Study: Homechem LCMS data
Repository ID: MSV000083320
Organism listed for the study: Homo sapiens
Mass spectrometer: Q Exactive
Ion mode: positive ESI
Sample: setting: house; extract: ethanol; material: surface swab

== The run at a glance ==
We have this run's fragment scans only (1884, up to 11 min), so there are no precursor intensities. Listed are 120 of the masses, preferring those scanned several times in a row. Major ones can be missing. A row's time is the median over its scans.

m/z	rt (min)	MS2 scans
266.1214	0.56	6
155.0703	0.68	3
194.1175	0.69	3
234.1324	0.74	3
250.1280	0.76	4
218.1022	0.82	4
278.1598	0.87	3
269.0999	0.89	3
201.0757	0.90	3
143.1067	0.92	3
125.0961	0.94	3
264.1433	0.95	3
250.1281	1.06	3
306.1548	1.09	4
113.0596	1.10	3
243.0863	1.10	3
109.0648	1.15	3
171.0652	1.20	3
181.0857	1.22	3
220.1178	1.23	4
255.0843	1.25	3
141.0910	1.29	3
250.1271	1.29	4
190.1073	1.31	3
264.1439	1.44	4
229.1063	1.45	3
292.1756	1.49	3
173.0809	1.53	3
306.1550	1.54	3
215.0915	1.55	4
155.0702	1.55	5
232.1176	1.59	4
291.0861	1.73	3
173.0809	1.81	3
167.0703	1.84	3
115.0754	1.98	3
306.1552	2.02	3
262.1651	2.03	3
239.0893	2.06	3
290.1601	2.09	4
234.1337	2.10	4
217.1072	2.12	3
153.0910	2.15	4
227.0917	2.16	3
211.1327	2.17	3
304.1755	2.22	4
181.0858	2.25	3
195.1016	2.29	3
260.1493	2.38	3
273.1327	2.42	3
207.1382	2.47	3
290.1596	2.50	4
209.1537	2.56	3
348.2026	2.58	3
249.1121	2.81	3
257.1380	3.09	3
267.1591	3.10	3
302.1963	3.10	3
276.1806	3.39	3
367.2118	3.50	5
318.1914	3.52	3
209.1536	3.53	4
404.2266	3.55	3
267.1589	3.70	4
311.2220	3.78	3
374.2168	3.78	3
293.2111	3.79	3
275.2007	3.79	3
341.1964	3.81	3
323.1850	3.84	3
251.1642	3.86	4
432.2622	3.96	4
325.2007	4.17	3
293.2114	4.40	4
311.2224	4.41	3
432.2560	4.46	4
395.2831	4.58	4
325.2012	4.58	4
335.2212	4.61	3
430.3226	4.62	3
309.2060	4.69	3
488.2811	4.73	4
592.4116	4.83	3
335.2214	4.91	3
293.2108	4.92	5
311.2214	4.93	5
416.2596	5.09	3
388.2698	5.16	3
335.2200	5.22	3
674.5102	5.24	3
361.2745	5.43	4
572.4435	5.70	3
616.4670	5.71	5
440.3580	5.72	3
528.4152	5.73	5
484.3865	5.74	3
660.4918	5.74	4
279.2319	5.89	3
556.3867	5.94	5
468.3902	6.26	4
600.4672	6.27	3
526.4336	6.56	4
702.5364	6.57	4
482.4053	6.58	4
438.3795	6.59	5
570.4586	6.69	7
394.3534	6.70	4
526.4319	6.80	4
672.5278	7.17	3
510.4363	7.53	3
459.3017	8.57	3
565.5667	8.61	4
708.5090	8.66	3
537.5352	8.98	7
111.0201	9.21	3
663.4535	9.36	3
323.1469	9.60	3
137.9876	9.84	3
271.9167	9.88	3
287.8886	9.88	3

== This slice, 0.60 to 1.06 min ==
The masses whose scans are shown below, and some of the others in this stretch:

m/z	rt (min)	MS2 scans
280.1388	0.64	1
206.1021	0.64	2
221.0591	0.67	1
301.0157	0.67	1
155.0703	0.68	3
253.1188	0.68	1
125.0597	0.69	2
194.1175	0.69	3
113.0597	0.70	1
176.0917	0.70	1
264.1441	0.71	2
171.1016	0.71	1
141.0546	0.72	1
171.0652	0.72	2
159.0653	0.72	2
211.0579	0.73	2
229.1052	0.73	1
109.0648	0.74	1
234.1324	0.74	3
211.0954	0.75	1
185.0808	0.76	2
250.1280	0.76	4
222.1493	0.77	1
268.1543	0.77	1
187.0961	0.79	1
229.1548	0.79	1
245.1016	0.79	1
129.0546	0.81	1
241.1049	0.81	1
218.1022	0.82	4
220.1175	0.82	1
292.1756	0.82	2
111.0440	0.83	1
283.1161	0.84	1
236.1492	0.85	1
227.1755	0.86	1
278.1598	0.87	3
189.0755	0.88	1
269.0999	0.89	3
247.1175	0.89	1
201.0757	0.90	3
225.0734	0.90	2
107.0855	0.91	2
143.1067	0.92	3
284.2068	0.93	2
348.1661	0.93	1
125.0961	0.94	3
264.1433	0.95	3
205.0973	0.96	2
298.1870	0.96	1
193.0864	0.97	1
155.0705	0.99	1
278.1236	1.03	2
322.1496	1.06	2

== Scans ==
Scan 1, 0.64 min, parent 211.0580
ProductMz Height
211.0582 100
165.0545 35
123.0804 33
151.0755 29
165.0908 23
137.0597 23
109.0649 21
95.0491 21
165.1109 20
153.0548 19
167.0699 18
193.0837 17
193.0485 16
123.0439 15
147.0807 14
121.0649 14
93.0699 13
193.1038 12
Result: The ion is C8H12NaO5+. Another ion of the same compound would help confirm this.

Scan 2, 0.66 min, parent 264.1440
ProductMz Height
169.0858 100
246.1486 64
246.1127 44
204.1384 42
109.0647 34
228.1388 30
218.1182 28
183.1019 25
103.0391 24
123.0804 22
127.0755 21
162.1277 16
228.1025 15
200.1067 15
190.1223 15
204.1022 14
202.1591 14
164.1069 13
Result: Ion C11H22NO6+, likely [M+NH4]+ of C11H18O6; structure open.

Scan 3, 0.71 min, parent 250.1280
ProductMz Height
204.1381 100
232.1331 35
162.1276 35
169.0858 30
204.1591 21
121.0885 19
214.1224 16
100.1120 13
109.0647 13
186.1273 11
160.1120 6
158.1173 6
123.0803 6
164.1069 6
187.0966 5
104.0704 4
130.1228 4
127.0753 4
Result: Ion C10H20NO6+, likely [M+NH4]+ of C10H16O6; structure open.

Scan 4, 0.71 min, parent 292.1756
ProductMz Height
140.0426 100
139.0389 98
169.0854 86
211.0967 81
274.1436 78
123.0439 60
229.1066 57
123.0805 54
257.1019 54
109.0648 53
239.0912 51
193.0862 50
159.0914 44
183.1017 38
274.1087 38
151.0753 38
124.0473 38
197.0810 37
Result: Ion C13H26NO6+, likely [M+H]+ of C13H25NO6; structure open. This scan alone may not settle the call. (p = 0.86).
Fragment ions: 229.1066 C11H17O5+; 211.0967 C11H15O4+; 197.0810 C10H13O4+; 193.0862 C11H13O3+; 183.1017 C10H15O3+; 151.0753 C9H11O2+; 139.0389 C7H7O3+; 123.0439 C7H7O2+; 109.0648 C7H9O+

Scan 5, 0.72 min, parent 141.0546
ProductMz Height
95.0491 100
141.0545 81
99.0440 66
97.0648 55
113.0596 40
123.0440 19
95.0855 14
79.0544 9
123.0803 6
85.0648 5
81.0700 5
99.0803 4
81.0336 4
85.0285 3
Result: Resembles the [M+H-H2O]+ spectrum of 3,4-dihydroxyphenylglycol (OCC(O)c1ccc(O)c(O)c1, m/z 153.0546); the precursor differs by -C. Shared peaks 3, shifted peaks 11. That gives C7H9O3+. The formula is firmer than the structure.
Fragment ions: 141.0545 C7H9O3+ (precursor); 123.0440 C7H7O2+ loss of H2O; 113.0596 C6H9O2+ loss of CO; 99.0440 C5H7O2+ loss of C2H2O; 97.0648 C6H9O+ loss of CO2; 95.0491 C6H7O+ loss of CH2O2; 85.0648 C5H9O+ loss of C2O2; 81.0336 C5H5O+ loss of C2H4O2; 79.0544 C6H7+ loss of CH2O3

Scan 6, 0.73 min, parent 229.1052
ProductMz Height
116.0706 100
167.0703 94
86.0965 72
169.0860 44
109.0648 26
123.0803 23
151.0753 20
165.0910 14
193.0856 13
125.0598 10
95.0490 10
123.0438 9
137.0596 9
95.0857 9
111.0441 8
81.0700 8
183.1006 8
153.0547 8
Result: Low-mass fragments fit 153.0547 C8H9O3+, 125.0598 C7H9O2+, 123.0438 C7H7O2+, 111.0441 C6H7O2+, 109.0648 C7H9O+, 95.0857 C7H11+, 95.0490 C6H7O+, 86.0965 C5H12N+, 81.0700 C6H9+. Commonly read as 86.0965 (leucine or isoleucine immonium), though other structures fit. No confident formula. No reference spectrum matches.

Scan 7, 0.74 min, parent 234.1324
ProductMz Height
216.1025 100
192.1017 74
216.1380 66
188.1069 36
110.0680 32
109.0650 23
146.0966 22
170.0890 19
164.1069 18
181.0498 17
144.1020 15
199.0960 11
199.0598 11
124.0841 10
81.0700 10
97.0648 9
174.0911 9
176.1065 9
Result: Precursor loses H2O + NH3 to 199.0960. Low-mass fragments fit 146.0966 C10H12N+, 144.1020 C7H14NO2+, 97.0648 C6H9O+, 81.0700 C6H9+. No confident formula. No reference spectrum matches.

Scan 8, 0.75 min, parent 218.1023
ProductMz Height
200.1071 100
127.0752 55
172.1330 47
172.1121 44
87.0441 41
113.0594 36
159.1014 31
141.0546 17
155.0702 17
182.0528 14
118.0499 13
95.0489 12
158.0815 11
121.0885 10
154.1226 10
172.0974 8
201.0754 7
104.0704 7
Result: Ion C9H16NO5+, likely [M+H]+ of C9H15NO5; structure open. (p = 0.73).
Fragment ions: 201.0754 C9H13O5+ loss of NH3; 172.0974 C8H14NO3+ loss of CH2O2; 159.1014 C8H15O3+ loss of CHNO2; 158.0815 C7H12NO3+ loss of C2H4O2; 155.0702 C8H11O3+ loss of CH5NO2; 141.0546 C7H9O3+ loss of C2H7NO2; 127.0752 C7H11O2+ loss of C2H5NO3; 118.0499 C4H8NO3+; 113.0594 C6H9O2+; 104.0704 C4H10NO2+; 95.0489 C6H7O+; 87.0441 C4H7O2+

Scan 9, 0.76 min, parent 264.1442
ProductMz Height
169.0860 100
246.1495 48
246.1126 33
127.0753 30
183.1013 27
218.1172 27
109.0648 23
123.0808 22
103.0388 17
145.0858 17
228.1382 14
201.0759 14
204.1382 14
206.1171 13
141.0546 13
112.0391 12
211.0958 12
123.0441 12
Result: Ion C11H22NO6+, likely [M+NH4]+ of C11H18O6; structure open. (p = 0.74).
Fragment ions: 211.0958 C11H15O4+ loss of 2 H2O + NH3; 201.0759 C9H13O5+; 183.1013 C10H15O3+; 169.0860 C9H13O3+; 145.0858 C7H13O3+; 141.0546 C7H9O3+; 127.0753 C7H11O2+; 123.0441 C7H7O2+; 109.0648 C7H9O+; 103.0388 C4H7O3+

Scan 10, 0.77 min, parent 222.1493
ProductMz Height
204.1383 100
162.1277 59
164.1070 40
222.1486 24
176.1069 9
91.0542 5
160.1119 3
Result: The ion is C13H20NO2+. (p = 1.00).
Fragment ions: 222.1486 C13H20NO2+ (precursor); 204.1383 C13H18NO+ loss of H2O; 176.1069 C11H14NO+ loss of C2H6O; 164.1070 C10H14NO+ loss of C3H6O; 162.1277 C11H16N+ loss of C2H4O2; 91.0542 C7H7+

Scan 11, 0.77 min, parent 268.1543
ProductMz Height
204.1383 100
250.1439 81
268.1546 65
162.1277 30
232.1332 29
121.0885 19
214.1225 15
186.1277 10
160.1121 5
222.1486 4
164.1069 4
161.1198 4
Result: Ion C14H22NO4+, likely [M+H]+ of C14H21NO4; structure open. (p = 0.86).
Fragment ions: 268.1546 C14H22NO4+ (precursor); 250.1439 C14H20NO3+ loss of H2O; 232.1332 C14H18NO2+ loss of 2 H2O; 222.1486 C13H20NO2+ loss of CH2O2; 214.1225 C14H16NO+ loss of 3 H2O; 204.1383 C13H18NO+ loss of CH2O2 + H2O; 186.1277 C13H16N+; 162.1277 C11H16N+; 160.1121 C11H14N+

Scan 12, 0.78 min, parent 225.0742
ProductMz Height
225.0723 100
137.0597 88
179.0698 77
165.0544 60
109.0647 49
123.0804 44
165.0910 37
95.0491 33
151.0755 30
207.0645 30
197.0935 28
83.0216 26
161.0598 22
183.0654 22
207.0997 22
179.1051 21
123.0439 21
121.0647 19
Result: Ion C9H14NaO5+, likely [M+Na]+ of C9H14O5; structure open. (p = 0.79).
Fragment ions: 225.0723 C9H14NaO5+ (precursor); 183.0654 C9H11O4+; 165.0544 C9H9O3+; 151.0755 C9H11O2+; 137.0597 C8H9O2+; 123.0439 C7H7O2+; 121.0647 C8H9O+; 109.0647 C7H9O+; 95.0491 C6H7O+

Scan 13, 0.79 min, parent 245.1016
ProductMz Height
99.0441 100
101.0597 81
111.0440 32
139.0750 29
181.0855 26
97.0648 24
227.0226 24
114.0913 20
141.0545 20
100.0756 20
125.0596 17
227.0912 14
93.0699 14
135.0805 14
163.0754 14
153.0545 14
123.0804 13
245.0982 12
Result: Ion C11H17O6+, likely [M+H]+ of C11H16O6; structure open. (p = 0.85).
Fragment ions: 227.0912 C11H15O5+ loss of H2O; 181.0855 C10H13O3+ loss of CH2O2 + H2O; 163.0754 C10H11O2+; 153.0545 C8H9O3+ loss of C3H8O3; 141.0545 C7H9O3+; 139.0750 C8H11O2+; 135.0805 C9H11O+; 125.0596 C7H9O2+; 111.0440 C6H7O2+; 101.0597 C5H9O2+; 99.0441 C5H7O2+; 97.0648 C6H9O+; 93.0699 C7H9+

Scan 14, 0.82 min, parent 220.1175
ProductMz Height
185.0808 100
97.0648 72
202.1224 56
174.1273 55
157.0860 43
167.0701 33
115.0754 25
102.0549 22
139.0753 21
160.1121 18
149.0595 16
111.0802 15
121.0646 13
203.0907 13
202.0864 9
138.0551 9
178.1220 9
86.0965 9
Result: Best ion formula, uncertain: C9H18NO5+. (p = 0.84).
Fragment ions: 203.0907 C9H15O5+ loss of NH3; 185.0808 C9H13O4+ loss of H2O + NH3; 167.0701 C9H11O3+ loss of 2 H2O + NH3; 157.0860 C8H13O3+ loss of CH5NO2; 149.0595 C9H9O2+; 139.0753 C8H11O2+; 121.0646 C8H9O+; 115.0754 C6H11O2+; 111.0802 C7H11O+; 97.0648 C6H9O+

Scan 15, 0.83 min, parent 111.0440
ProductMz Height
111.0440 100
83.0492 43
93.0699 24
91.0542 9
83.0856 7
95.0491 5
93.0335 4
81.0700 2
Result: Ion C6H7O2+, likely [M+H]+ of C6H6O2; structure open.

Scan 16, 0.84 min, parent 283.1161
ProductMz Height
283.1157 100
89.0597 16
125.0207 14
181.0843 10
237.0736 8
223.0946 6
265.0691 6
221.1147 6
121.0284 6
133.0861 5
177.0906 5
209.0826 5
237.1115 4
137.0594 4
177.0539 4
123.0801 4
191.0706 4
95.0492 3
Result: Best ion formula, uncertain: C12H20NaO6+. This scan alone may not settle the call. (p = 0.76).
Fragment ions: 283.1157 C12H20NaO6+ (precursor); 237.0736 C10H14NaO5+ loss of C2H6O; 223.0946 C10H16NaO4+ loss of C2H4O2; 221.1147 C11H18NaO3+ loss of CH2O3; 191.0706 C11H11O3+; 181.0843 C8H14NaO3+; 177.0906 C11H13O2+; 177.0539 C10H9O3+; 137.0594 C8H9O2+; 133.0861 C6H13O3+; 125.0207 C4H6NaO3+; 121.0284 C7H5O2+; 95.0492 C6H7O+; 89.0597 C4H9O2+

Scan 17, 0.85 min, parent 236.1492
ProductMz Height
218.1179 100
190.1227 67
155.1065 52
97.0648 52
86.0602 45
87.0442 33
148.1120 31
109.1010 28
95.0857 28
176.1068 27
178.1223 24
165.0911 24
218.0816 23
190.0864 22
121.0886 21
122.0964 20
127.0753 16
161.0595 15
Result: Ion C10H22NO5+, likely [M+H]+ of C10H21NO5; structure open. This scan alone may not settle the call. (p = 0.89).
Fragment ions: 165.0911 C10H13O2+; 155.1065 C9H15O2+; 127.0753 C7H11O2+; 122.0964 C8H12N+; 109.1010 C8H13+; 97.0648 C6H9O+; 95.0857 C7H11+; 87.0442 C4H7O2+; 86.0602 C4H8NO+
Ranked candidates for C10H21NO5 [M+H]+: 2-[2-(2-hydroxyethoxy)ethoxy]ethyl 4-aminobutanoate, NCCCC(=O)OCCOCCOCCO 44%; 4-[2-[2-(2-hydroxyethoxy)ethoxy]ethoxy]butanamide, NC(=O)CCCOCCOCCOCCO 3%; not listed 53%

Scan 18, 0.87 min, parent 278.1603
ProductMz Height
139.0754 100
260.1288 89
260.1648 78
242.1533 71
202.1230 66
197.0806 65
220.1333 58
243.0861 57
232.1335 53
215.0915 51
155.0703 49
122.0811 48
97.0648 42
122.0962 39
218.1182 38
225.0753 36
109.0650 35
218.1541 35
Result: Best ion formula, uncertain: C12H24NO6+. Another ion of the same compound would help confirm this.

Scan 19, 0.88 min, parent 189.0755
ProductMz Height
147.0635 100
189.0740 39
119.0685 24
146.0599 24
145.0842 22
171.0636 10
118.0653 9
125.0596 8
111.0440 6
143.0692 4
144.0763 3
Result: Likely siloxane background ion. (p = 0.95)

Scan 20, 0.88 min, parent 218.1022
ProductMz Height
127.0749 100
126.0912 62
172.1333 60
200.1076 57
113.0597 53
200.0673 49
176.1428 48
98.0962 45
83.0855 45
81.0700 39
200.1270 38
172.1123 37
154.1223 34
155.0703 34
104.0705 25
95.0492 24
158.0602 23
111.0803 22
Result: Best ion formula, uncertain: C9H16NO5+. This scan alone may not settle the call. (p = 0.81).
Fragment ions: 200.0673 C9H12O5+•; 155.0703 C8H11O3+ loss of CH5NO2; 127.0749 C7H11O2+ loss of C2H5NO3; 126.0912 C7H12NO+ loss of C2H4O4; 113.0597 C6H9O2+; 111.0803 C7H11O+; 104.0705 C4H10NO2+; 98.0962 C6H12N+; 95.0492 C6H7O+; 83.0855 C6H11+; 81.0700 C6H9+

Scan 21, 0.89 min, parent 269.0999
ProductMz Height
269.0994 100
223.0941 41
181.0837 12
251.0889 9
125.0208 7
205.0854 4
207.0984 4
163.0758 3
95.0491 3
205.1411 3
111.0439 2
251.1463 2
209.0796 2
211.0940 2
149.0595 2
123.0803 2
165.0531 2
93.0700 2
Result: Ion C11H18NaO6+, likely [M+Na]+ of C11H18O6; structure open. (p = 0.84).
Fragment ions: 269.0994 C11H18NaO6+ (precursor); 251.0889 C11H16NaO5+ loss of H2O; 223.0941 C10H16NaO4+ loss of CH2O2; 211.0940 C9H16NaO4+ loss of C2H2O2; 207.0984 C10H16NaO3+ loss of CH2O3; 181.0837 C8H14NaO3+ loss of C3H4O3; 165.0531 C7H10NaO3+; 163.0758 C10H11O2+; 149.0595 C9H9O2+; 125.0208 C4H6NaO3+; 111.0439 C6H7O2+; 95.0491 C6H7O+; 93.0700 C7H9+

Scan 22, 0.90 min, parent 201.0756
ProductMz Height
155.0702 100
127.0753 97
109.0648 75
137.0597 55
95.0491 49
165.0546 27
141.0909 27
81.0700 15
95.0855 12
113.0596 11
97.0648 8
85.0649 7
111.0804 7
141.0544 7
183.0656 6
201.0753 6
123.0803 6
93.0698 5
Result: The ion is C9H13O5+. (p = 0.98).
Fragment ions: 201.0753 C9H13O5+ (precursor); 183.0656 C9H11O4+ loss of H2O; 165.0546 C9H9O3+ loss of 2 H2O; 155.0702 C8H11O3+ loss of CH2O2; 141.0544 C7H9O3+ loss of C2H4O2; 137.0597 C8H9O2+ loss of CH2O2 + H2O; 127.0753 C7H11O2+ loss of C2H2O3; 113.0596 C6H9O2+ loss of C3H4O3; 111.0804 C7H11O+ loss of C2H2O4; 109.0648 C7H9O+ loss of C2H4O4; 97.0648 C6H9O+; 95.0855 C7H11+; 95.0491 C6H7O+; 93.0698 C7H9+; 85.0649 C5H9O+; 81.0700 C6H9+

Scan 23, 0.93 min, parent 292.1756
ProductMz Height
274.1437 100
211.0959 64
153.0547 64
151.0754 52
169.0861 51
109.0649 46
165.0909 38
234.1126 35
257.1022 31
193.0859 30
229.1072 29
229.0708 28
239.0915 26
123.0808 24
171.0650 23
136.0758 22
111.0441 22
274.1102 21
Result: Ion C13H26NO6+, likely [M+H]+ of C13H25NO6; structure open. This scan alone may not settle the call. (p = 0.90).
Fragment ions: 229.1072 C11H17O5+; 211.0959 C11H15O4+; 193.0859 C11H13O3+; 165.0909 C10H13O2+; 153.0547 C8H9O3+; 151.0754 C9H11O2+; 136.0758 C8H10NO+; 111.0441 C6H7O2+; 109.0649 C7H9O+

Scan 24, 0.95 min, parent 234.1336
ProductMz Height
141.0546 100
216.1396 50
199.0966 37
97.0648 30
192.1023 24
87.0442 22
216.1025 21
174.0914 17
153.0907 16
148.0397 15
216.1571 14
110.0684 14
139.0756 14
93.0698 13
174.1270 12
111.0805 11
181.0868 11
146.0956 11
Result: Best ion formula, uncertain: C10H20NO5+. (p = 0.83).
Fragment ions: 199.0966 C10H15O4+ loss of H2O + NH3; 181.0868 C10H13O3+ loss of 2 H2O + NH3; 153.0907 C9H13O2+; 141.0546 C7H9O3+; 139.0756 C8H11O2+; 111.0805 C7H11O+; 97.0648 C6H9O+; 93.0698 C7H9+; 87.0442 C4H7O2+
Ranked candidates for C10H16O5 [M+NH4]+: Decarestrictine D, CC1CC(O)C=CC(O)C(O)CC(=O)O1 8%; COC(=O)C1(C(O)C(C)C)CCC(=O)O1 4%; not listed 88%

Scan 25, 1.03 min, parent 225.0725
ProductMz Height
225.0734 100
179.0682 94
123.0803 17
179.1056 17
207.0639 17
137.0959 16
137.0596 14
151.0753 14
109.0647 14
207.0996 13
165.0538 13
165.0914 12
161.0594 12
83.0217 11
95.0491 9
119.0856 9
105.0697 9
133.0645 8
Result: The ion is C9H14NaO5+. Another ion of the same compound would help confirm this. (p = 0.90).
Fragment ions: 225.0734 C9H14NaO5+ (precursor); 179.0682 C8H12NaO3+ loss of CH2O2; 165.0538 C9H9O3+; 151.0753 C9H11O2+; 137.0596 C8H9O2+; 133.0645 C9H9O+; 109.0647 C7H9O+; 105.0697 C8H9+; 95.0491 C6H7O+

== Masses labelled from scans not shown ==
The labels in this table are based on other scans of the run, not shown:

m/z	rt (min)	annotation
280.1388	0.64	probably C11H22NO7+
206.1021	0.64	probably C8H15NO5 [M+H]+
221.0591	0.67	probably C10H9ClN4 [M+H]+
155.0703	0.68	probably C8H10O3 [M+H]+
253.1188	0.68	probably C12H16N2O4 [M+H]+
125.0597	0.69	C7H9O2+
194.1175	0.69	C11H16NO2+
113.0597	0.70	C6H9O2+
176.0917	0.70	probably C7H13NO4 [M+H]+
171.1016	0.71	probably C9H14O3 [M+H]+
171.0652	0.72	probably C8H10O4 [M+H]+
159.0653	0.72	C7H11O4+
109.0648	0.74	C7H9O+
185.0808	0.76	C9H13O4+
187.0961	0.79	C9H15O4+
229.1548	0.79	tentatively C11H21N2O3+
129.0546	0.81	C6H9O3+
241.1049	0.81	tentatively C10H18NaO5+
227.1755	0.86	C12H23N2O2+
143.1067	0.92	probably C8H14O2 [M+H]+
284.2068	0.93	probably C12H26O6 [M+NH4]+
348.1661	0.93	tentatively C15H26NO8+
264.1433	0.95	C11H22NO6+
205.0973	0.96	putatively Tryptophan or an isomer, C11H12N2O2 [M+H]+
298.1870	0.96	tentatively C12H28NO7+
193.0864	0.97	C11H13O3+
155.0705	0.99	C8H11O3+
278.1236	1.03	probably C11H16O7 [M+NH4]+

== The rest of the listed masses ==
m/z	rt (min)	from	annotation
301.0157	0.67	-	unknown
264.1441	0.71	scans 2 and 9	probably C11H18O6 [M+NH4]+
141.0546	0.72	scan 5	C7H9O3+
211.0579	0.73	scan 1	probably C8H12NaO5+
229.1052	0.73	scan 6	unknown
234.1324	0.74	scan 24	tentatively C10H20NO5+
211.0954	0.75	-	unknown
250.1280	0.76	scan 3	probably C10H16O6 [M+NH4]+
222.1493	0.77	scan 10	C13H20NO2+
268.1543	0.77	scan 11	probably C14H21NO4 [M+H]+
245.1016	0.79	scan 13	probably C11H16O6 [M+H]+
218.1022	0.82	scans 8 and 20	probably C9H15NO5 [M+H]+
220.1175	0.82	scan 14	tentatively C9H18NO5+
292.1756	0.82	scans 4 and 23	probably C13H25NO6 [M+H]+
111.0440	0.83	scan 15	probably C6H6O2 [M+H]+
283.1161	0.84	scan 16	tentatively C12H20NaO6+
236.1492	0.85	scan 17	probably C10H21NO5 [M+H]+
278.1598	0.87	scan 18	tentatively C12H24NO6+
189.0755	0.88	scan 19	probably a siloxane background ion
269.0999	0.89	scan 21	probably C11H18O6 [M+Na]+
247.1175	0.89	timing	probably [M+H]+ of the molecule that gives 269.0999 (C11H18O6)
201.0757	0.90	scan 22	C9H13O5+
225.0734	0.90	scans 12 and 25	probably C9H14O5 [M+Na]+
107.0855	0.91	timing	probably [M+H-2H2O]+ of the molecule that gives 143.1067 (C8H14O2)
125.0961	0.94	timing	probably [M+H-H2O]+ of the molecule that gives 143.1067 (C8H14O2)
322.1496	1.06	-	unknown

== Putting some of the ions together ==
- At 0.89 min, 2 masses probably come from one molecule, C11H18O6: 269.0999 [M+Na]+ and 247.1175 [M+H]+.
- At 0.92 min, 3 masses probably come from one molecule, C8H14O2: 143.1067 [M+H]+, 125.0961 [M+H-H2O]+ and 107.0855 [M+H-2H2O]+.